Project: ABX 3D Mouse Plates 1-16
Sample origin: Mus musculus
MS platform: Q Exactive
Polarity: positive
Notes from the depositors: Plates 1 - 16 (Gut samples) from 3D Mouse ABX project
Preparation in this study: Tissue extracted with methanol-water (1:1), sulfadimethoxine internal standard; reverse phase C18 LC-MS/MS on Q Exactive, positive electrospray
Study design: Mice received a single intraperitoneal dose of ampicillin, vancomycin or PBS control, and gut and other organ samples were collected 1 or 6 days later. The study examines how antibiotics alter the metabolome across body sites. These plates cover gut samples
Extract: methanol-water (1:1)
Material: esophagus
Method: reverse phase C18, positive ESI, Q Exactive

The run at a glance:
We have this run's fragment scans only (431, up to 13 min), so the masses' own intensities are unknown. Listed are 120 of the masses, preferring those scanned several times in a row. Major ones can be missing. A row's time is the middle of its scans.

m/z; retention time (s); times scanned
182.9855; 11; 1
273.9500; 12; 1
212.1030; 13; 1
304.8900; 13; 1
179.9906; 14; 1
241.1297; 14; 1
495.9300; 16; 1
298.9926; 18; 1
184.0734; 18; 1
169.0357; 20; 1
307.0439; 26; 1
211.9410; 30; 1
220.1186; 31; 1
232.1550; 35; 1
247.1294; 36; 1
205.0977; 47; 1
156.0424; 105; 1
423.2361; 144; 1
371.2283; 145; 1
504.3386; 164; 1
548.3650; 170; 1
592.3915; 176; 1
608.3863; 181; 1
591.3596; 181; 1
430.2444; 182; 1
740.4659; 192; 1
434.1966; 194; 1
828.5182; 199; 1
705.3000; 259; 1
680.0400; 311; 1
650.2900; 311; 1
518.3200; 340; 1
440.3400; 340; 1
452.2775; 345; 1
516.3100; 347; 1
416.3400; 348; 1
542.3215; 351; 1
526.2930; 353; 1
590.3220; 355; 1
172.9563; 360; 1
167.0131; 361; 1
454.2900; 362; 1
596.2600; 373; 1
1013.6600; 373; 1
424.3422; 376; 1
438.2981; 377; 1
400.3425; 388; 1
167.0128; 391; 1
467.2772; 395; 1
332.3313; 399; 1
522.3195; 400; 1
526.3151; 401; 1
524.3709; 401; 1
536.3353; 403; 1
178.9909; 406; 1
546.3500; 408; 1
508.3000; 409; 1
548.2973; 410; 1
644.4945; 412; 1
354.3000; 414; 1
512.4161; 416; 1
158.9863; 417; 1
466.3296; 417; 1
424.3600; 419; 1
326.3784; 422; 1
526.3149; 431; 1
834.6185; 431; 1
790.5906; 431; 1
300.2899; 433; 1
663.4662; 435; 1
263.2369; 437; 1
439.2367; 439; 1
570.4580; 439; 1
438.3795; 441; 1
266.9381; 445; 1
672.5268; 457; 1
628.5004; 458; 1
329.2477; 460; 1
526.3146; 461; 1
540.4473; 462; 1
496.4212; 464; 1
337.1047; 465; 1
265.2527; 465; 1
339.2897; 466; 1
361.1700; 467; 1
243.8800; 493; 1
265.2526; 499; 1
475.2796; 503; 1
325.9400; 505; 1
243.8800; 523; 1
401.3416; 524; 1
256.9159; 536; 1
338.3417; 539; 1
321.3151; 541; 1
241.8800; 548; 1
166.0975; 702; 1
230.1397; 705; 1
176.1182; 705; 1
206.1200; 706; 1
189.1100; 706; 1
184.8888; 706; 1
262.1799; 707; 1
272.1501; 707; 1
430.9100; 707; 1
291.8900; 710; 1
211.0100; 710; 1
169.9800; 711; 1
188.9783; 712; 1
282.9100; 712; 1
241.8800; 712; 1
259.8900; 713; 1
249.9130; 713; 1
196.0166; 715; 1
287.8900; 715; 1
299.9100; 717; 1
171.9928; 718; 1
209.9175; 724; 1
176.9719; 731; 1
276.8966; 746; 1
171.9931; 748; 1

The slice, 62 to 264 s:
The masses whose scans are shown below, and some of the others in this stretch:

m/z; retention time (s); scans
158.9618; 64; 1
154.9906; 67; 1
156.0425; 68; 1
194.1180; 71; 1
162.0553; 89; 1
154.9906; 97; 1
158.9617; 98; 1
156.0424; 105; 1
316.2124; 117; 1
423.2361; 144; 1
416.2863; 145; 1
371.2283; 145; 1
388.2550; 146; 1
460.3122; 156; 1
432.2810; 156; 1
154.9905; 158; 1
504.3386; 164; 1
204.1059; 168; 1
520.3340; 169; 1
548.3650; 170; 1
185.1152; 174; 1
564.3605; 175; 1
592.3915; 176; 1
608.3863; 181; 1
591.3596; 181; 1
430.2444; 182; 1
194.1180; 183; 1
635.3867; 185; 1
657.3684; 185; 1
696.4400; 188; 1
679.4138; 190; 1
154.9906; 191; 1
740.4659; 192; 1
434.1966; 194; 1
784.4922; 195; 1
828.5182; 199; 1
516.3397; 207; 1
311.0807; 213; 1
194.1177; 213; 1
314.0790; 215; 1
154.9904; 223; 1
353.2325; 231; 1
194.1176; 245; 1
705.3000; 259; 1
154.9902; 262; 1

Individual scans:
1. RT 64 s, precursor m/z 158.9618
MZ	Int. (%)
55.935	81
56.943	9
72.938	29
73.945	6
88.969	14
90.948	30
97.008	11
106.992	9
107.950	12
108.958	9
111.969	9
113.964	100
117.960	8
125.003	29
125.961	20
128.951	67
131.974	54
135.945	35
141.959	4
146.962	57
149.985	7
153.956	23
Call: Likely salt cluster ion. (p = 0.80)

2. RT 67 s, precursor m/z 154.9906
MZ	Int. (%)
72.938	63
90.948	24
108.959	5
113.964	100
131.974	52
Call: Likely inorganic or metal-containing ion. (p = 0.80)

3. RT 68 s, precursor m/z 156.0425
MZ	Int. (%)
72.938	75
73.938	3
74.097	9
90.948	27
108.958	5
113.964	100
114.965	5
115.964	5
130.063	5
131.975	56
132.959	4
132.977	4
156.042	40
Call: Likely inorganic or metal-containing ion. A better scan would help confirm this. (p = 0.76)

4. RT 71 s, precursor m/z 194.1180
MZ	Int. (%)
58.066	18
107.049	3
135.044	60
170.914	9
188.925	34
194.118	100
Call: [M]+ of C11H16NO2; a weak lead is (4-carboxyphenyl)methyl-trimethylazanium, C[N+](C)(C)Cc1ccc(C(=O)O)cc1 or something close to it. (p = 0.52).
Peak formulas, by exact mass: 58.066 C3H8N+ | 107.049 C7H7O+ (loss of C4H9NO) | 135.044 C8H7O2+ (loss of C3H9N) | 194.118 precursor
Possible structures for C11H16NO2 [M]+ (probability): (4-carboxyphenyl)methyl-trimethylazanium, C[N+](C)(C)Cc1ccc(C(=O)O)cc1 (43%) | (3-carboxyphenyl)methyl-trimethylazanium, C[N+](C)(C)Cc1cccc(C(=O)O)c1 (3%) | other (54%)

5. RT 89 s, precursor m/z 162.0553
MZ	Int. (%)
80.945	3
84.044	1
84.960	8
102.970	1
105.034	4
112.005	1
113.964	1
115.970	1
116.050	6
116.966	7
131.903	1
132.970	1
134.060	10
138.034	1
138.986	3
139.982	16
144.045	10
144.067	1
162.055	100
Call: Ion C9H8NO2+, likely [M+H]+ of C9H7NO2; structure open.

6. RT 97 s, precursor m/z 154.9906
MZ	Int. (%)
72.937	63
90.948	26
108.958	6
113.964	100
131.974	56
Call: Likely inorganic or metal-containing ion. (p = 0.80)

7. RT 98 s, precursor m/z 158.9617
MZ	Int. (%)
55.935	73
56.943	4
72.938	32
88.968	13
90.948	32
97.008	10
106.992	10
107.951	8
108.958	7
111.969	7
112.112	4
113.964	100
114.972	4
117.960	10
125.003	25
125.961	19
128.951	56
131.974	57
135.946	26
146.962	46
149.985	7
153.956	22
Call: Likely salt cluster ion. (p = 0.80)

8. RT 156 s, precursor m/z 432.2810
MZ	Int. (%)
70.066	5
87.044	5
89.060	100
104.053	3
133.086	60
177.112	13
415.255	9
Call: [M+NH4]+ of C18H38O10, probably Nonaethylene glycol, OCCOCCOCCOCCOCCOCCOCCOCCOCCO. (p = 0.88). Class: Organooxygen compounds.
Peak formulas, by exact mass: 87.044 C4H7O2+ | 89.060 C4H9O2+ | 133.086 C6H13O3+ | 177.112 C8H17O4+ | 415.255 C18H39O10+ (loss of NH3)
Possible structures for C18H38O10 [M+NH4]+ (probability): Nonaethylene glycol, OCCOCCOCCOCCOCCOCCOCCOCCOCCO (88%) | other (12%)

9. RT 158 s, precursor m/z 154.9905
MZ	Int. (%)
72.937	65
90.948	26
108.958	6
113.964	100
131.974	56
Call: Likely inorganic or metal-containing ion. (p = 0.80)

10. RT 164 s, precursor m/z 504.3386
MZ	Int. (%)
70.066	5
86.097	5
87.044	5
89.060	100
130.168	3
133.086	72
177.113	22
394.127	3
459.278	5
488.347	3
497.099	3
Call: Tentatively CCOCCOCCOCCOCCOCCOCCOCCOCCOCCOCCO (C22H46O11, [M+NH4]+). (p = 0.63).
Peak formulas, by exact mass: 87.044 C4H7O2+ | 89.060 C4H9O2+ | 133.086 C6H13O3+ | 177.113 C8H17O4+
Possible structures for C22H46O11 [M+NH4]+ (probability): CCOCCOCCOCCOCCOCCOCCOCCOCCOCCOCCO (63%) | OCCOCCOCCOCCOCCCCOCCOCCOCCOCCOCCO (3%) | other (34%)

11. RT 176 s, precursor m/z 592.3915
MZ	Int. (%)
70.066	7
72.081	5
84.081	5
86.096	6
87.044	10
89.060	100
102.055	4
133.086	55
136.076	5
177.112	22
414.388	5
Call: Ion C26H58NO13+, likely [M+NH4]+ of C26H54O13; structure open. (p = 0.81). Class: Organooxygen compounds.
Peak formulas, by exact mass: 87.044 C4H7O2+ | 89.060 C4H9O2+ | 133.086 C6H13O3+ | 177.112 C8H17O4+
Possible structures for C26H54O13 [M+NH4]+ (probability): CCOCCOCCOCCOCCOCCOCCOCCOCCOCCOCCOCCOCCO (16%) | OCCOCCOCCOCCOCCOCCCCOCCOCCOCCOCCOCCOCCO (9%) | other (75%)

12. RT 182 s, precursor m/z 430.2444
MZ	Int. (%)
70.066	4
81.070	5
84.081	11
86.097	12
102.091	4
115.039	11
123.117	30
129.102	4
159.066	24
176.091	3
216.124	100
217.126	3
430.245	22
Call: [M+H]+ of C21H35NO8, probably COC(=O)CCC(=O)OCCN1C(C)(C)CC(OC(=O)CCC(=O)OC)CC1(C)C. (p = 0.77). Class: Carboxylic acids and derivatives.
Peak formulas, by exact mass: 81.070 C6H9+ | 84.081 C5H10N+ tetrahydropyridinium (piperidine type) | 86.097 C5H12N+ | 115.039 C5H7O3+ | 123.117 C9H15+ | 159.066 C7H11O4+ | 216.124 C10H18NO4+ | 430.245 precursor
Possible structures for C21H35NO8 [M+H]+ (probability): COC(=O)CCC(=O)OCCN1C(C)(C)CC(OC(=O)CCC(=O)OC)CC1(C)C (77%) | other (23%)

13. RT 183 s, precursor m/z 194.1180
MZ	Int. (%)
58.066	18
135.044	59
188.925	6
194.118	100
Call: Tentatively (4-carboxyphenyl)methyl-trimethylazanium, C[N+](C)(C)Cc1ccc(C(=O)O)cc1 (C11H16NO2, [M]+). (p = 0.57).
Peak formulas, by exact mass: 58.066 C3H8N+ | 135.044 C8H7O2+ (loss of C3H9N) | 194.118 precursor
Possible structures for C11H16NO2 [M]+ (probability): (4-carboxyphenyl)methyl-trimethylazanium, C[N+](C)(C)Cc1ccc(C(=O)O)cc1 (57%) | (3-carboxyphenyl)methyl-trimethylazanium, C[N+](C)(C)Cc1cccc(C(=O)O)c1 (6%) | other (37%)

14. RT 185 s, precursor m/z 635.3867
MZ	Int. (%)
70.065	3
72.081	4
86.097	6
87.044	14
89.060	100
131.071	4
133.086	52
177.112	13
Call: [M+H]+ of C28H58O15, probably HO-PEG14-OH, OCCOCCOCCOCCOCCOCCOCCOCCOCCOCCOCCOCCOCCOCCO. (p = 0.82). Class: Organooxygen compounds.
Peak formulas, by exact mass: 87.044 C4H7O2+ | 89.060 C4H9O2+ | 131.071 C6H11O3+ | 133.086 C6H13O3+ | 177.112 C8H17O4+
Possible structures for C28H58O15 [M+H]+ (probability): HO-PEG14-OH, OCCOCCOCCOCCOCCOCCOCCOCCOCCOCCOCCOCCOCCOCCO (82%) | other (18%)

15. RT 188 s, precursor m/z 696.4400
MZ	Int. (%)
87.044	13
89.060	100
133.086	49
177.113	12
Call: [M+NH4]+ of C30H62O16, probably HO-PEG15-OH, OCCOCCOCCOCCOCCOCCOCCOCCOCCOCCOCCOCCOCCOCCOCCO. (p = 0.89). Class: Organooxygen compounds.
Peak formulas, by exact mass: 87.044 C4H7O2+ | 89.060 C4H9O2+ | 133.086 C6H13O3+ | 177.113 C8H17O4+
Possible structures for C30H62O16 [M+NH4]+ (probability): HO-PEG15-OH, OCCOCCOCCOCCOCCOCCOCCOCCOCCOCCOCCOCCOCCOCCOCCO (89%) | other (11%)

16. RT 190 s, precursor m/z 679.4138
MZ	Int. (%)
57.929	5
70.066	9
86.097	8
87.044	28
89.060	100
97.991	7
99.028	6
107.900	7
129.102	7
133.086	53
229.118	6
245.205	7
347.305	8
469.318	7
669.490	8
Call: Elutes with scan 15, and together they fit one molecule, C30H62O16, as [M+NH4]+ there and [M+H]+ here. Tentatively HO-PEG15-OH, OCCOCCOCCOCCOCCOCCOCCOCCOCCOCCOCCOCCOCCOCCOCCO (C30H62O16, [M+H]+). (p = 0.57). Class: Organooxygen compounds. A better scan would help confirm this.
Peak formulas, by exact mass: 87.044 C4H7O2+ | 89.060 C4H9O2+ | 133.086 C6H13O3+
Possible structures for C30H62O16 [M+H]+ (probability): HO-PEG15-OH, OCCOCCOCCOCCOCCOCCOCCOCCOCCOCCOCCOCCOCCOCCOCCO (57%) | other (43%)

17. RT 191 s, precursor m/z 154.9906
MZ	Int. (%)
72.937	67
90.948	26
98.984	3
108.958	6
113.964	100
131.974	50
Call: Likely inorganic or metal-containing ion. (p = 0.80)

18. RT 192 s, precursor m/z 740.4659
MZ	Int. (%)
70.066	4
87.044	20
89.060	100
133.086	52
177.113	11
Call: [M+NH4]+ of C32H66O17, probably HO-PEG16-OH, OCCOCCOCCOCCOCCOCCOCCOCCOCCOCCOCCOCCOCCOCCOCCOCCO. (p = 0.83). Class: Organooxygen compounds.
Peak formulas, by exact mass: 87.044 C4H7O2+ | 89.060 C4H9O2+ | 133.086 C6H13O3+ | 177.113 C8H17O4+
Possible structures for C32H66O17 [M+NH4]+ (probability): HO-PEG16-OH, OCCOCCOCCOCCOCCOCCOCCOCCOCCOCCOCCOCCOCCOCCOCCOCCO (83%) | other (17%)

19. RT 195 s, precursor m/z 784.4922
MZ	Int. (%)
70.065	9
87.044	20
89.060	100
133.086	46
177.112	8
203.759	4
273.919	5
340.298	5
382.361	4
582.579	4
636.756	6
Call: [M+NH4]+ of C34H70O18, probably HO-PEG17-OH, OCCOCCOCCOCCOCCOCCOCCOCCOCCOCCOCCOCCOCCOCCOCCOCCOCCO. (p = 0.85). Class: Organooxygen compounds.
Peak formulas, by exact mass: 87.044 C4H7O2+ | 89.060 C4H9O2+ | 133.086 C6H13O3+ | 177.112 C8H17O4+
Possible structures for C34H70O18 [M+NH4]+ (probability): HO-PEG17-OH, OCCOCCOCCOCCOCCOCCOCCOCCOCCOCCOCCOCCOCCOCCOCCOCCOCCO (85%) | other (15%)

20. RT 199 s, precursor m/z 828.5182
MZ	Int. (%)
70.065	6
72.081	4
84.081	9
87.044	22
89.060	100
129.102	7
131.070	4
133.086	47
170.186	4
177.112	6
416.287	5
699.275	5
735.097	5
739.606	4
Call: Tentatively OCCOCCOCCOCCOCCOCCOCCOCCOCCOCCOCCOCCOCCOCCOCCOCCOCCOCCO (C36H74O19, [M+NH4]+). (p = 0.68). Class: Organooxygen compounds.
Peak formulas, by exact mass: 87.044 C4H7O2+ | 89.060 C4H9O2+ | 133.086 C6H13O3+ | 177.112 C8H17O4+
Possible structures for C36H74O19 [M+NH4]+ (probability): OCCOCCOCCOCCOCCOCCOCCOCCOCCOCCOCCOCCOCCOCCOCCOCCOCCOCCO (68%) | other (32%)

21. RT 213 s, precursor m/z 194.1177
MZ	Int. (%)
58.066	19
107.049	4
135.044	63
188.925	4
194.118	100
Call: Tentatively (4-carboxyphenyl)methyl-trimethylazanium, C[N+](C)(C)Cc1ccc(C(=O)O)cc1 (C11H16NO2, [M]+). (p = 0.58).
Peak formulas, by exact mass: 58.066 C3H8N+ | 107.049 C7H7O+ (loss of C4H9NO) | 135.044 C8H7O2+ (loss of C3H9N) | 194.118 precursor
Possible structures for C11H16NO2 [M]+ (probability): (4-carboxyphenyl)methyl-trimethylazanium, C[N+](C)(C)Cc1ccc(C(=O)O)cc1 (58%) | (3-carboxyphenyl)methyl-trimethylazanium, C[N+](C)(C)Cc1cccc(C(=O)O)c1 (6%) | other (36%)

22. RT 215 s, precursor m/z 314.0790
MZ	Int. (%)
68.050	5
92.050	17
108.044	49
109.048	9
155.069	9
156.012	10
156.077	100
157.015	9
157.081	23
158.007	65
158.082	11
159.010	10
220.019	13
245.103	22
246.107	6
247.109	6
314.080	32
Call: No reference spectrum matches. No confident formula. Small ions: 156.077 C6H10N3O2+, 108.044 C6H6NO+, 92.050 C6H6N+, 68.050 C4H6N+.

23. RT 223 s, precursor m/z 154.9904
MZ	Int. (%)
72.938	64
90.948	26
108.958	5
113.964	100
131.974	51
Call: Likely inorganic or metal-containing ion. (p = 0.80)

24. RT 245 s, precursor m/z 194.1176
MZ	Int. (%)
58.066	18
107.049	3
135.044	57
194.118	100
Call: Tentatively (4-carboxyphenyl)methyl-trimethylazanium, C[N+](C)(C)Cc1ccc(C(=O)O)cc1 (C11H16NO2, [M]+). (p = 0.58).
Peak formulas, by exact mass: 58.066 C3H8N+ | 107.049 C7H7O+ (loss of C4H9NO) | 135.044 C8H7O2+ (loss of C3H9N) | 194.118 precursor
Possible structures for C11H16NO2 [M]+ (probability): (4-carboxyphenyl)methyl-trimethylazanium, C[N+](C)(C)Cc1ccc(C(=O)O)cc1 (58%) | (3-carboxyphenyl)methyl-trimethylazanium, C[N+](C)(C)Cc1cccc(C(=O)O)c1 (6%) | other (36%)

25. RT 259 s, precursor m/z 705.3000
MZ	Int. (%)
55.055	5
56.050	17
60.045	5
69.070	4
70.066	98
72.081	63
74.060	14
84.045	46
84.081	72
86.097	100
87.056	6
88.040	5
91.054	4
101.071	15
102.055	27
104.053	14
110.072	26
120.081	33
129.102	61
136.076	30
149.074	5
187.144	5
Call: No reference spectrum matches. No confident formula. Small ions: 136.076 C8H10NO+, 129.102 C6H13N2O+, 120.081 C8H10N+, 110.072 C5H8N3+, 102.055 C4H8NO2+, 101.071 C4H9N2O+, 87.056 C3H7N2O+, 86.097 C5H12N+, 84.081 C5H10N+, 84.045 C4H6NO+, 74.060 C3H8NO+, 72.081 C4H10N+, 70.066 C4H8N+, 60.045 C2H6NO+, 56.050 C3H6N+. Possible markers: 136.076 (tyrosine immonium), 120.081 (phenylalanine immonium), 110.072 (histidine immonium).

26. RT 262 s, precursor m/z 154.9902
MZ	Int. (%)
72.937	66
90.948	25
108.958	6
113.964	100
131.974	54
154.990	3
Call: Likely inorganic or metal-containing ion. (p = 0.80)

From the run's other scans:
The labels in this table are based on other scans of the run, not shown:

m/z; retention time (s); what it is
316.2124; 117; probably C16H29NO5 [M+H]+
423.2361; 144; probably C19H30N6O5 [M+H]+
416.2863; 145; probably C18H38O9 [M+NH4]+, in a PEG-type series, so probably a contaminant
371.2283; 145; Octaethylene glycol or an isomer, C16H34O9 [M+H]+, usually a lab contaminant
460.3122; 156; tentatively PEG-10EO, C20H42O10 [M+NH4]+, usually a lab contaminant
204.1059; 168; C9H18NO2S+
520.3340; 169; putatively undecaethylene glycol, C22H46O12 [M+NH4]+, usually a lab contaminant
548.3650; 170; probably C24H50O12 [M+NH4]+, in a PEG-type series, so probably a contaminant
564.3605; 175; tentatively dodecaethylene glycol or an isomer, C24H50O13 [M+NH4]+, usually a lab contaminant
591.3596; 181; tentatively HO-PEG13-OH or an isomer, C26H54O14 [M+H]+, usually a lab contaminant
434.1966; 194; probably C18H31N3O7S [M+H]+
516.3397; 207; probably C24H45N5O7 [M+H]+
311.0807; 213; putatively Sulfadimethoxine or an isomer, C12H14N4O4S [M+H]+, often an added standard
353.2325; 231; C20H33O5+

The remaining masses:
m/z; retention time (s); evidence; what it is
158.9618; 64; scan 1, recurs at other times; probably a salt cluster ion (perhaps background, or a peak's tail)
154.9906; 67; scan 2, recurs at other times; probably an inorganic or metal-containing ion (perhaps background, or a peak's tail)
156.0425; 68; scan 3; probably an inorganic or metal-containing ion
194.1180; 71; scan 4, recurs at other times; tentatively (4-carboxyphenyl)methyl-trimethylazanium or an isomer, C11H16NO2 [M]+, usually a lab contaminant (perhaps background, or a peak's tail)
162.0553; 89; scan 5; probably C9H7NO2 [M+H]+
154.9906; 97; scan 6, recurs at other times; probably an inorganic or metal-containing ion (perhaps background, or a peak's tail)
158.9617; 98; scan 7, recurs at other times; probably a salt cluster ion (perhaps background, or a peak's tail)
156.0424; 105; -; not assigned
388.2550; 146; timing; probably [M+NH4]+ of the molecule that gives 371.2283 (Octaethylene glycol or an isomer), usually a lab contaminant
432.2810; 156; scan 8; likely Nonaethylene glycol, C18H38O10 [M+NH4]+, usually a lab contaminant
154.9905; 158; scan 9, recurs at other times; probably an inorganic or metal-containing ion (perhaps background, or a peak's tail)
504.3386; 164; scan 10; tentatively CCOCCOCCOCCOCCOCCOCCOCCOCCOCCOCCO, C22H46O11 [M+NH4]+, usually a lab contaminant
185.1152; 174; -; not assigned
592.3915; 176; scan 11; probably C26H54O13 [M+NH4]+, in a PEG-type series, so probably a contaminant
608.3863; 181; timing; probably [M+NH4]+ of the molecule that gives 591.3596 (tentatively HO-PEG13-OH or an isomer), usually a lab contaminant
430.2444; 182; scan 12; likely COC(=O)CCC(=O)OCCN1C(C)(C)CC(OC(=O)CCC(=O)OC)CC1(C)C, C21H35NO8 [M+H]+, usually a lab contaminant
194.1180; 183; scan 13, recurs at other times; tentatively (4-carboxyphenyl)methyl-trimethylazanium, C11H16NO2 [M]+, usually a lab contaminant (perhaps background, or a peak's tail)
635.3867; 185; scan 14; likely HO-PEG14-OH, C28H58O15 [M+H]+, usually a lab contaminant
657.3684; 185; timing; probably [M+Na]+ of the molecule that gives 635.3867 (likely HO-PEG14-OH), usually a lab contaminant
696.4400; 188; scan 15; likely HO-PEG15-OH, C30H62O16 [M+NH4]+, usually a lab contaminant
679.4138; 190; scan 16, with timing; probably [M+H]+ of the molecule that gives 696.4400 (likely HO-PEG15-OH), usually a lab contaminant
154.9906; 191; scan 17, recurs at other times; probably an inorganic or metal-containing ion (perhaps background, or a peak's tail)
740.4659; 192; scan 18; likely HO-PEG16-OH, C32H66O17 [M+NH4]+, usually a lab contaminant
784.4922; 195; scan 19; likely HO-PEG17-OH, C34H70O18 [M+NH4]+, usually a lab contaminant
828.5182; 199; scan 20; tentatively OCCOCCOCCOCCOCCOCCOCCOCCOCCOCCOCCOCCOCCOCCOCCOCCOCCOCCO, C36H74O19 [M+NH4]+, usually a lab contaminant
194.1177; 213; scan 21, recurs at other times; tentatively (4-carboxyphenyl)methyl-trimethylazanium, C11H16NO2 [M]+, usually a lab contaminant (perhaps background, or a peak's tail)
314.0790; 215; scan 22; not assigned
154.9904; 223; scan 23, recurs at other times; probably an inorganic or metal-containing ion (perhaps background, or a peak's tail)
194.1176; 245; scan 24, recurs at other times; tentatively (4-carboxyphenyl)methyl-trimethylazanium, C11H16NO2 [M]+, usually a lab contaminant (perhaps background, or a peak's tail)
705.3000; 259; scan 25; not assigned
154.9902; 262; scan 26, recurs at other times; probably an inorganic or metal-containing ion (perhaps background, or a peak's tail)

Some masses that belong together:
- At 145 s, 2 masses probably come from one molecule, Octaethylene glycol or an isomer (C16H34O9), usually a lab contaminant: 371.2283 [M+H]+ and 388.2550 [M+NH4]+.
- At 181 s, 2 masses probably come from one molecule, tentatively HO-PEG13-OH or an isomer (C26H54O14), usually a lab contaminant: 591.3596 [M+H]+ and 608.3863 [M+NH4]+.
- At 185 s, 2 masses probably come from one molecule, likely HO-PEG14-OH (C28H58O15), usually a lab contaminant: 635.3867 [M+H]+ and 657.3684 [M+Na]+.
- At 188 s, 2 masses probably come from one molecule, likely HO-PEG15-OH (C30H62O16), usually a lab contaminant: 696.4400 [M+NH4]+ and 679.4138 [M+H]+.